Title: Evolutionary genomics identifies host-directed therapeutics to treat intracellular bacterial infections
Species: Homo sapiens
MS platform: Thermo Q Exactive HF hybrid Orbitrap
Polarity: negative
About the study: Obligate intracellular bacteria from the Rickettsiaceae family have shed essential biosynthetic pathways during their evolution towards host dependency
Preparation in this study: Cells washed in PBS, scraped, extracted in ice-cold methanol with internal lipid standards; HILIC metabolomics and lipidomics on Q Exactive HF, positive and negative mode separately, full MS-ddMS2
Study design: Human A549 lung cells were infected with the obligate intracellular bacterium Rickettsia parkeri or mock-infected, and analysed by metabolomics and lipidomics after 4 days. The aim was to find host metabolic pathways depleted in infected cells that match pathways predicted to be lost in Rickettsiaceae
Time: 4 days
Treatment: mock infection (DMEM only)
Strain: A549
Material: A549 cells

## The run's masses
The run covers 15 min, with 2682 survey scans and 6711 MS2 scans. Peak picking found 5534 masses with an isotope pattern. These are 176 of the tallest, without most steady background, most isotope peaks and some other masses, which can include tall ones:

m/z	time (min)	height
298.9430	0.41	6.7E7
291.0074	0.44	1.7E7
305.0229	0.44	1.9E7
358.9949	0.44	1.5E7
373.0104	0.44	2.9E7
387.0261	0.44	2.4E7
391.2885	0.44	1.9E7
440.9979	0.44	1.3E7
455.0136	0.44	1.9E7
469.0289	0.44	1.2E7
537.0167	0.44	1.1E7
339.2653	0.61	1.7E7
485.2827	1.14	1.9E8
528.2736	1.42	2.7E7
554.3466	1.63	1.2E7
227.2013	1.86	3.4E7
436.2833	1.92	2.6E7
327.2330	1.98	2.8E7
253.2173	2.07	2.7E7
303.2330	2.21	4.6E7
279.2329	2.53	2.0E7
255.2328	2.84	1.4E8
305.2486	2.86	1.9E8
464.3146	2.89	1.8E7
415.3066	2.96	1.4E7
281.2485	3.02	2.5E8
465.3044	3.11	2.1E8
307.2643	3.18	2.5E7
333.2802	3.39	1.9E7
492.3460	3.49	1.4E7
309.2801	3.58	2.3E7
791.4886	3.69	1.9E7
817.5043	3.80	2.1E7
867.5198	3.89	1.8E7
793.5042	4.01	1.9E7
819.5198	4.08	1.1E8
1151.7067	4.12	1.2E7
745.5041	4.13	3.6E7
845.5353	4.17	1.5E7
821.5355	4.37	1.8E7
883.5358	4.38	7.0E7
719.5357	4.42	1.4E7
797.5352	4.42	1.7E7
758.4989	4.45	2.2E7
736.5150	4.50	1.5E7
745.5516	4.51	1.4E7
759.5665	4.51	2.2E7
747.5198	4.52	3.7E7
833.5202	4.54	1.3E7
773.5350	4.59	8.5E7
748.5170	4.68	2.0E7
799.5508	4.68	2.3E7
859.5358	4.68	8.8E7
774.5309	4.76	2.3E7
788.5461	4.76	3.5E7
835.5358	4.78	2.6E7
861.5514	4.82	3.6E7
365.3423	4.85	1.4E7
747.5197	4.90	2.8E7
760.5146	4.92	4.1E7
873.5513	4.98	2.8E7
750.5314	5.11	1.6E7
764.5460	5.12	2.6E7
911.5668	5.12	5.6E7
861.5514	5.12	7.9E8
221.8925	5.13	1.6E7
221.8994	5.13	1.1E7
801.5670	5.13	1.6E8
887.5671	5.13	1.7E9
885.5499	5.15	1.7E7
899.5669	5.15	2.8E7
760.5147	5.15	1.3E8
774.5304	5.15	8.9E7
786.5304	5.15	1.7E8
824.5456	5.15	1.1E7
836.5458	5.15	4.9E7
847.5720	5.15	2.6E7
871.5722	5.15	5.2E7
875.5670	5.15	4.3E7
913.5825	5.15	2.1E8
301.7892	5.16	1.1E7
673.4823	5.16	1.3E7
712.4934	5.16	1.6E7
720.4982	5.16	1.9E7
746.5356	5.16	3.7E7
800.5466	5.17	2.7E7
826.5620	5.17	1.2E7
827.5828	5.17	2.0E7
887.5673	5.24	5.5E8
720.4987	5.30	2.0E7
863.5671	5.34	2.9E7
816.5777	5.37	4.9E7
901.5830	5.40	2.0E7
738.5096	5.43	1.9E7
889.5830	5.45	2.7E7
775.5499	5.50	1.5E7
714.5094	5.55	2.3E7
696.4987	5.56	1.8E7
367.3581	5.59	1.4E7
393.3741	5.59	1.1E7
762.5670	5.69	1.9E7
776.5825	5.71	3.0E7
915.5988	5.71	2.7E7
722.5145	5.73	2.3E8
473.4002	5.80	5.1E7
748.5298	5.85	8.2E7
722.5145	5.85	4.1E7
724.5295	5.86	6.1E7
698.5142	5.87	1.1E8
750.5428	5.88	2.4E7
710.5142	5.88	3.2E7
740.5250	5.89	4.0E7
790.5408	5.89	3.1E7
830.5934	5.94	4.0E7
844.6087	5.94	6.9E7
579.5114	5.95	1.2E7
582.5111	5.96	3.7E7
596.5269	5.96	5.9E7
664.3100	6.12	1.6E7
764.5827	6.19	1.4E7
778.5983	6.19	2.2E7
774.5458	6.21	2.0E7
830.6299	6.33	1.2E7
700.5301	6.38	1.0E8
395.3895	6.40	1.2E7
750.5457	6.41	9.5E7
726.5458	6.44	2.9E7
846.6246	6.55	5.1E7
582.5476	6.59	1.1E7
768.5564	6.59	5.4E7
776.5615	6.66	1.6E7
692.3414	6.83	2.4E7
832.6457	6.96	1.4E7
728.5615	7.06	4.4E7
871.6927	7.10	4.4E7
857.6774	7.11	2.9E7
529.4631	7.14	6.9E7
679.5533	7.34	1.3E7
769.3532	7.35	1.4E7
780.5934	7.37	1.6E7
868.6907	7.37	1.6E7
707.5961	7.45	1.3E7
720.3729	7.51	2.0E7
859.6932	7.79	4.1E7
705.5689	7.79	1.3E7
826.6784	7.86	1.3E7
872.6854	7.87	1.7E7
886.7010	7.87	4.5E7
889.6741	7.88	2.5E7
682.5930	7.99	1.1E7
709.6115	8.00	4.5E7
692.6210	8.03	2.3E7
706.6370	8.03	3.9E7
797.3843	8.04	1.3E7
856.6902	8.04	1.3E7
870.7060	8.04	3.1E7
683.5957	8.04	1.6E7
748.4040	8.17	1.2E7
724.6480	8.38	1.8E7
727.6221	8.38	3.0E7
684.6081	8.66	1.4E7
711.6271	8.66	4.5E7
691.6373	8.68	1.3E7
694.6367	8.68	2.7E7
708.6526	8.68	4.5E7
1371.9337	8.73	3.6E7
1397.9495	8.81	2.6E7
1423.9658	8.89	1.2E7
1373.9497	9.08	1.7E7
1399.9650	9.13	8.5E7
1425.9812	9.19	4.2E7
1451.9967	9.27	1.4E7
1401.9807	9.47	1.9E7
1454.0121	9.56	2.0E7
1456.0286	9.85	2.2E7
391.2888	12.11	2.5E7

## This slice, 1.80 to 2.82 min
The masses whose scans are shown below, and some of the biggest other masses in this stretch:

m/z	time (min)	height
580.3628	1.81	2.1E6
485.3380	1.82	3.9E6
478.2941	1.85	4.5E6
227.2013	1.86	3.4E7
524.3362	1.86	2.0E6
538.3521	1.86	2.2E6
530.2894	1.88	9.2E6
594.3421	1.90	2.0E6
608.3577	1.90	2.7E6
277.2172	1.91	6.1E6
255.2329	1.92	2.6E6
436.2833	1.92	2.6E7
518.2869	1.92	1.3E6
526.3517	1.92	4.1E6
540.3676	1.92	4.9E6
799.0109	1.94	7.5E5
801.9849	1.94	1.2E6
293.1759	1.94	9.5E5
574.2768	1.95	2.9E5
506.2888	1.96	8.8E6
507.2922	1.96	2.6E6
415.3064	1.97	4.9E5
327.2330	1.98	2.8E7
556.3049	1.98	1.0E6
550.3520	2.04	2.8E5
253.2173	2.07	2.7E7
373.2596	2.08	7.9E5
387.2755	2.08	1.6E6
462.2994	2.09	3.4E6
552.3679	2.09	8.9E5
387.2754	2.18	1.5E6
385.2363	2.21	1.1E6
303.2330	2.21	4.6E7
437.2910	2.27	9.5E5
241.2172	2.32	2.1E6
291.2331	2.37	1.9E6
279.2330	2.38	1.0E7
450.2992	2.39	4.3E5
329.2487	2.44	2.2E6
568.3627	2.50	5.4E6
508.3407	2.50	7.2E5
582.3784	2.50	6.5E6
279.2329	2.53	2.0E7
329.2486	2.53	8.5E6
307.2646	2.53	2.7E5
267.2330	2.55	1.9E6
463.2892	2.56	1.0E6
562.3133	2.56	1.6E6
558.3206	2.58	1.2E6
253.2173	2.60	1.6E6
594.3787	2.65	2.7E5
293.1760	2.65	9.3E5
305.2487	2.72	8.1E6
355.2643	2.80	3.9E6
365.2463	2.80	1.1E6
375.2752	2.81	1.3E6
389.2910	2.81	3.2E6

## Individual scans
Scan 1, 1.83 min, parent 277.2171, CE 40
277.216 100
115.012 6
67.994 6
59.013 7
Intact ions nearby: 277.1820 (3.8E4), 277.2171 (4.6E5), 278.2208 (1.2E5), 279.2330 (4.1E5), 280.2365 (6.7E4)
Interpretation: Ion formula C18H29O2-; adduct and structure open. This scan alone may not settle the call.

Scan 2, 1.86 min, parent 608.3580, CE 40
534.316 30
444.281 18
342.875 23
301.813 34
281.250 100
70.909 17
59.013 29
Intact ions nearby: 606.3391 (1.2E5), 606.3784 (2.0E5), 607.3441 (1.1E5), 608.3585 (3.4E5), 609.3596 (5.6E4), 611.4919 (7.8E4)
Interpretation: Best ion formula, uncertain: C29H55NO10P-.

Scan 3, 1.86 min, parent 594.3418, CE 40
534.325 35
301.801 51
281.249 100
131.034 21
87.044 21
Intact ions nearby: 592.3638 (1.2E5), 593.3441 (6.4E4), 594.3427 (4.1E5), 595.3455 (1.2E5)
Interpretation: Tentatively the lipid PE 22:1 (C27H52NO8P, [M+HCOO]-). Confidence 0.57.
Assigned peaks: m/z 87.044 C4H7O2- | m/z 131.034 C5H7O4- | m/z 281.249 C18H33O2-

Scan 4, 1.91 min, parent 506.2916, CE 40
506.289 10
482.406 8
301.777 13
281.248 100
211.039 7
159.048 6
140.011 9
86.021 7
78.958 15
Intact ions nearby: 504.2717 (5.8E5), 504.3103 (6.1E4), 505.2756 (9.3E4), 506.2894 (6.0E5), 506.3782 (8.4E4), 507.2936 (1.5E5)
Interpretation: Likely formula C24H46NO8P ([M-H]-, ion C24H45NO8P-). Confidence 0.84. Likely class: Glycerophospholipids. This scan alone may not settle the call.
Structure candidates for C24H46NO8P [M-H]-, most likely first: CCCCCCCCC=CCCCCCCCC(=O)OCC(COP(=O)(O)OCCN)OC=O (in silico) (0.12) | CCCCCCCCC=CCCCCCCCC(=O)OC(COC=O)COP(=O)(O)OCCN (in silico) (0.07) | not listed (0.81)
Assigned peaks: m/z 140.011 C2H7NO4P- | m/z 281.248 C18H33O2- | m/z 506.289 C24H45NO8P- precursor

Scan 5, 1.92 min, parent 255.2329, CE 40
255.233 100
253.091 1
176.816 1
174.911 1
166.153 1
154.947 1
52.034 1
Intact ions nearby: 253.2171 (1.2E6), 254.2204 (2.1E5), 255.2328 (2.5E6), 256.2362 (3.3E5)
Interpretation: Best ion formula, uncertain: C16H31O2-. This scan alone may not settle the call.

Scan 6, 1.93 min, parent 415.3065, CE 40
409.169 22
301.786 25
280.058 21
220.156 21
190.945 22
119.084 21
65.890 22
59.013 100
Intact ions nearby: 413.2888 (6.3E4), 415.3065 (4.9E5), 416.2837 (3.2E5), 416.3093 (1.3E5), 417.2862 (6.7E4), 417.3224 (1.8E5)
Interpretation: Best ion formula, uncertain: C23H43O6-. This scan alone may not settle the call. Much of the strong signal is not assigned to this ion.

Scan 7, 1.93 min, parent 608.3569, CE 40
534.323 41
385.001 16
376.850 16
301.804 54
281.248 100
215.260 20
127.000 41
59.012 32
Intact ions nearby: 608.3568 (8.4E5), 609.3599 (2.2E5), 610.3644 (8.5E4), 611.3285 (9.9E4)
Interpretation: Appears at about the same time as scan 3, and the two masses fit one molecule, C27H52NO8P, as [M+HCOO]- there and [M+CH3COO]- here. The ion is then C29H55NO10P-.

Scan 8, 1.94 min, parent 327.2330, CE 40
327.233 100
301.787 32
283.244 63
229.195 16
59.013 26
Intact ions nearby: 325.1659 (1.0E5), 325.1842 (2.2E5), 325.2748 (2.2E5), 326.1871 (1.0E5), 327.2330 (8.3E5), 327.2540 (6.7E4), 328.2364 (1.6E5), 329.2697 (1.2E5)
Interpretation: Best ion formula, uncertain: C22H31O2-.

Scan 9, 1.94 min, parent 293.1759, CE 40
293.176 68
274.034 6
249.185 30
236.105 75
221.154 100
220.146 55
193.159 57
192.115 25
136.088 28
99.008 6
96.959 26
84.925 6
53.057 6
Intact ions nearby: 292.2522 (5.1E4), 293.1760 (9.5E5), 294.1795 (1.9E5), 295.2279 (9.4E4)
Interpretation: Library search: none. Formula: undetermined. Neutral losses: CO2 to 249.185.

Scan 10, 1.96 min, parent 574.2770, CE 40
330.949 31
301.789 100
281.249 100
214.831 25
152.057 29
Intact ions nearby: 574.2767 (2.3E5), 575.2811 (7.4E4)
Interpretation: Comes out with scan 4, and the two masses fit one molecule, C24H46NO8P, as [M-H]- there and [M-H+HCOONa]- here. That would make the ion C25H46NNaO10P-.

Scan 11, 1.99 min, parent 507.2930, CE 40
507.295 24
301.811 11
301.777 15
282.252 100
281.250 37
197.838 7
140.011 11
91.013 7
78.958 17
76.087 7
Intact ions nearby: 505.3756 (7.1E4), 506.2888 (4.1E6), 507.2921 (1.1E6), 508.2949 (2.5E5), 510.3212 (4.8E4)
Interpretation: Ion formula C24H45NO8P-; adduct and structure open. The selected precursor is its M+1 isotope peak.

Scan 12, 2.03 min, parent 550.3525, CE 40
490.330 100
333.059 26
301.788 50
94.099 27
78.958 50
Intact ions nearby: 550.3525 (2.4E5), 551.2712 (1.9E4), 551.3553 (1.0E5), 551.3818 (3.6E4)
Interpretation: Ion formula C27H53NO8P-; adduct and structure open. Confidence 0.97.
Assigned peaks: m/z 78.958 O3P- | m/z 490.330 C25H49NO6P- (C2H4O2 lost)

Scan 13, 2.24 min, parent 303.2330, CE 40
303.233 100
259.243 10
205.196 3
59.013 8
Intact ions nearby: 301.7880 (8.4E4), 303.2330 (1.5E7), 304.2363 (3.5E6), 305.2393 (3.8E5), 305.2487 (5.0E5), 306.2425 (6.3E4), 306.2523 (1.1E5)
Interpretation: Likely formula C20H32O2 ([M-H]-, ion C20H31O2-). Confidence 0.97. Likely class: Fatty Acyls.
Assigned peaks: m/z 205.196 C15H25- (C5H6O2 lost) | m/z 259.243 C19H31- (CO2 lost) | m/z 303.233 C20H31O2- precursor

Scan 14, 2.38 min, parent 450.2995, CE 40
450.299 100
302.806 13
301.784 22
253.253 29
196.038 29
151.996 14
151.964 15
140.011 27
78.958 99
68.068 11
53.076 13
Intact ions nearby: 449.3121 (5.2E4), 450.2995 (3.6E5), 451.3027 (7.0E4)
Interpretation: Ion formula C22H45NO6P-; adduct and structure open. This scan alone may not settle the call.

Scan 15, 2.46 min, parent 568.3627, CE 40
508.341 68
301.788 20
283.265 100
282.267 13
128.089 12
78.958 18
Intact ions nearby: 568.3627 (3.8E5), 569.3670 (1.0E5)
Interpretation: Level 3: LPC 18:0 | C26H54NO7P | [M+HCOO]-.
Assigned peaks: m/z 78.958 O3P- | m/z 283.265 C18H35O2- | m/z 508.341 C25H51NO7P- (C2H4O2 lost)

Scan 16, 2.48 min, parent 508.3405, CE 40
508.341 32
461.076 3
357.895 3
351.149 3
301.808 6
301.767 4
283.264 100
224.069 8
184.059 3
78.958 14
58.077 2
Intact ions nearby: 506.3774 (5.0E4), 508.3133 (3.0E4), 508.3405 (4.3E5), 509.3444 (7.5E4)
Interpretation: Appears at about the same time as scan 15, whose fragments include this mass, so it may be a piece formed before the scan. Without that clue: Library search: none. Formula candidates: C25H51NO7P- 0.32; C27H46N3O6- 0.10.

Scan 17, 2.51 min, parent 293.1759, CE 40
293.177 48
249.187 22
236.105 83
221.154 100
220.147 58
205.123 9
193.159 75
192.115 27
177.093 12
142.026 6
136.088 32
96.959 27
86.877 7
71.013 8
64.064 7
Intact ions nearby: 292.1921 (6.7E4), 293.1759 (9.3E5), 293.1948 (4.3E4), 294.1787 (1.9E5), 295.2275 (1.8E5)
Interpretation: Precursor ion composition C17H25O4-; no structure assigned.
Assigned peaks: m/z 177.093 C11H13O2- (C6H12O2 lost) | m/z 192.115 C12H16O2-• | m/z 193.159 C13H21O- (C4H4O3 lost) | m/z 205.123 C13H17O2- (C4H8O2 lost) | m/z 220.147 C14H20O2-• | m/z 221.154 C14H21O2- (C3H4O2 lost) | m/z 236.105 C13H16O4-• | m/z 249.187 C16H25O2- (CO2 lost) | m/z 293.177 C17H25O4- precursor

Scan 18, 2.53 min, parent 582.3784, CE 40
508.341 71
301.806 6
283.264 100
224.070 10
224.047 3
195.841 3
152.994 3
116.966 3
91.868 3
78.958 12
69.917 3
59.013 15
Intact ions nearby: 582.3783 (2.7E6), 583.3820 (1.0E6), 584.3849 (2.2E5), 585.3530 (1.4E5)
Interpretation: Comes out with scan 15, and together they fit one molecule, C26H54NO7P, as [M+HCOO]- there and [M+CH3COO]- here. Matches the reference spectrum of LPC 18:0: C26H54NO7P, ion [M+CH3COO]-. Branching and the place of the chain on the backbone are not determined. Compound class: lysophosphatidylcholine.
Assigned peaks: m/z 78.958 O3P- | m/z 224.070 C7H15NO5P- | m/z 283.264 C18H35O2- | m/z 508.341 C25H51NO7P- (C3H6O2 lost)

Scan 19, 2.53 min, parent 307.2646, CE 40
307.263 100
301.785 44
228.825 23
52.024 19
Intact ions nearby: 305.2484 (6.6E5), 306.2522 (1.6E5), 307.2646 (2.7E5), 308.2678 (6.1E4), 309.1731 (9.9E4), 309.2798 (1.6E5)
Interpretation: Best ion formula, uncertain: C20H35O2-.

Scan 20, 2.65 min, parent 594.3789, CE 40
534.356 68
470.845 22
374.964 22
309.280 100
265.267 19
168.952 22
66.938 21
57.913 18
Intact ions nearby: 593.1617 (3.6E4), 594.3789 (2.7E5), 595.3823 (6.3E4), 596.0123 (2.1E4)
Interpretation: LPC 20:1, C28H56NO7P, [M+HCOO]-; lysophosphatidylcholine by its class-specific fragments.
Assigned peaks: m/z 309.280 C20H37O2- | m/z 534.356 C27H53NO7P- (C2H4O2 lost)

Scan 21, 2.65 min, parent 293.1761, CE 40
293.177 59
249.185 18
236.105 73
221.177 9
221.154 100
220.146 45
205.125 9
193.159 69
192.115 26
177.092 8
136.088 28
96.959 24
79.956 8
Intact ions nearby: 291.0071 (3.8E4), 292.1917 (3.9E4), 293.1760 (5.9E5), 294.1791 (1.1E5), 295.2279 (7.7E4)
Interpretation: Formula only (level 4): ion C17H25O4-; adduct uncertain.
Assigned peaks: m/z 136.088 C9H12O-• | m/z 177.092 C11H13O2- (C6H12O2 lost) | m/z 192.115 C12H16O2-• | m/z 193.159 C13H21O- (C4H4O3 lost) | m/z 220.146 C14H20O2-• | m/z 221.154 C14H21O2- (C3H4O2 lost) | m/z 236.105 C13H16O4-• | m/z 249.185 C16H25O2- (CO2 lost) | m/z 293.177 C17H25O4- precursor

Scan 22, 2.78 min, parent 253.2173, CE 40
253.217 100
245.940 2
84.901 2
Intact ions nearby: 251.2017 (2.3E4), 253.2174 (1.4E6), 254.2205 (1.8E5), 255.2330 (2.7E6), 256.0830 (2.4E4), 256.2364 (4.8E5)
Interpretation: Best ion formula, uncertain: C16H29O2-. This scan alone may not settle the call.

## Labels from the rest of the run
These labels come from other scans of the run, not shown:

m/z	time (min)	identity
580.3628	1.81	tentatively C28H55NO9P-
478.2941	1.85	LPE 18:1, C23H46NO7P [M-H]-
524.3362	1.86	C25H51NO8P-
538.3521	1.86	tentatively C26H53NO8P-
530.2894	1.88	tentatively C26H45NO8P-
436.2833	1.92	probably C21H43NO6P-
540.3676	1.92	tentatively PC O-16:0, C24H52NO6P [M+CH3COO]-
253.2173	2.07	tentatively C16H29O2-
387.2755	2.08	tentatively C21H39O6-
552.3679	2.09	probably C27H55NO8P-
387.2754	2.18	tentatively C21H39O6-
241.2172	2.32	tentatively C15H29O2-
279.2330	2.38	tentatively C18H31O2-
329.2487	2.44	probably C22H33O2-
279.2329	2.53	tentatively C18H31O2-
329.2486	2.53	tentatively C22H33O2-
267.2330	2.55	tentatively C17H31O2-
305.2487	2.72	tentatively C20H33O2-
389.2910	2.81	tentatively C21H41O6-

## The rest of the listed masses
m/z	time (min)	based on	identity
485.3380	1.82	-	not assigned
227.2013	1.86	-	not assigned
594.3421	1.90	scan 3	tentatively PE 22:1, C27H52NO8P [M+HCOO]-
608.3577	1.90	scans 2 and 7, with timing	probably [M+CH3COO]- of the molecule that gives 594.3421 (tentatively PE 22:1)
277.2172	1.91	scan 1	probably C18H29O2-
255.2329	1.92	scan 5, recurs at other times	tentatively C16H31O2- (perhaps background, or a peak's tail)
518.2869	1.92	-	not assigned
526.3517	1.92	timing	probably [M+HCOO]- of the molecule that gives 540.3676 (tentatively PC O-16:0)
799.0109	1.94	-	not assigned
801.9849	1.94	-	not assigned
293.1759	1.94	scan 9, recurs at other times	not assigned (perhaps background, or a peak's tail)
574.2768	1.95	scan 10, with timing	probably [M-H+HCOONa]- of the molecule that gives 506.2888 (C24H46NO8P)
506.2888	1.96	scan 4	probably C24H46NO8P [M-H]-
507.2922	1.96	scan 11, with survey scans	probably an isotope peak of 506.2888
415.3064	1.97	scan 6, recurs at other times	tentatively C23H43O6- (the spectrum may be mixed) (perhaps background, or a peak's tail)
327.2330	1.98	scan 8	tentatively C22H31O2-
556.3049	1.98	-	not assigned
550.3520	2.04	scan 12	C27H53NO8P-
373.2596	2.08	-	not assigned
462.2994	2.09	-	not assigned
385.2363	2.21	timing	probably [M-H+CH3COONa]- of the molecule that gives 303.2330 (C20H32O2)
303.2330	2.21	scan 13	probably C20H32O2 [M-H]-
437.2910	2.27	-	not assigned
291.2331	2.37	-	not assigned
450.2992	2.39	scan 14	probably C22H45NO6P-
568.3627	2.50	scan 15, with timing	probably [M+HCOO]- of the molecule that gives 582.3784 (putatively LPC 18:0)
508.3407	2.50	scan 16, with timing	probably an in-source fragment of the molecule that gives 582.3784 (putatively LPC 18:0)
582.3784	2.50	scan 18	putatively LPC 18:0, C26H54NO7P [M+CH3COO]-
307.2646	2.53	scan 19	tentatively C20H35O2-
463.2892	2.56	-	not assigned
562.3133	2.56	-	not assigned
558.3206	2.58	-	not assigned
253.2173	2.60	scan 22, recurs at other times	tentatively C16H29O2- (perhaps background, or a peak's tail)
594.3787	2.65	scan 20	LPC 20:1, C28H56NO7P [M+HCOO]-
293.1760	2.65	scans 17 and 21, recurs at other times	C17H25O4- (perhaps background, or a peak's tail)
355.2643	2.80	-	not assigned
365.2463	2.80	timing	probably [M+Cl]- of the molecule that gives 389.2910 (tentatively C19H38O4)
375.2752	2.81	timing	probably [M+HCOO]- of the molecule that gives 389.2910 (tentatively C19H38O4)

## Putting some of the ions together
- At 1.90 min, 2 masses probably come from one molecule, tentatively PE 22:1 (C27H52NO8P): 594.3421 [M+HCOO]- and 608.3577 [M+CH3COO]-.
- At 1.92 min, 2 masses probably come from one molecule, tentatively PC O-16:0 (C24H52NO6P): 540.3676 [M+CH3COO]- and 526.3517 [M+HCOO]-.
- At 1.96 min, 2 masses probably come from one molecule, C24H46NO8P: 506.2888 [M-H]- and 574.2768 [M-H+HCOONa]-.
- At 2.21 min, 2 masses probably come from one molecule, C20H32O2: 303.2330 [M-H]- and 385.2363 [M-H+CH3COONa]-.
- At 2.50 min, 3 masses probably come from one molecule, putatively LPC 18:0 (C26H54NO7P): 582.3784 [M+CH3COO]-, 568.3627 [M+HCOO]- and 508.3407 fragment.
- At 2.81 min, 3 masses probably come from one molecule, C19H38O4: 389.2910 [M+CH3COO]-, 375.2752 [M+HCOO]- and 365.2463 [M+Cl]-.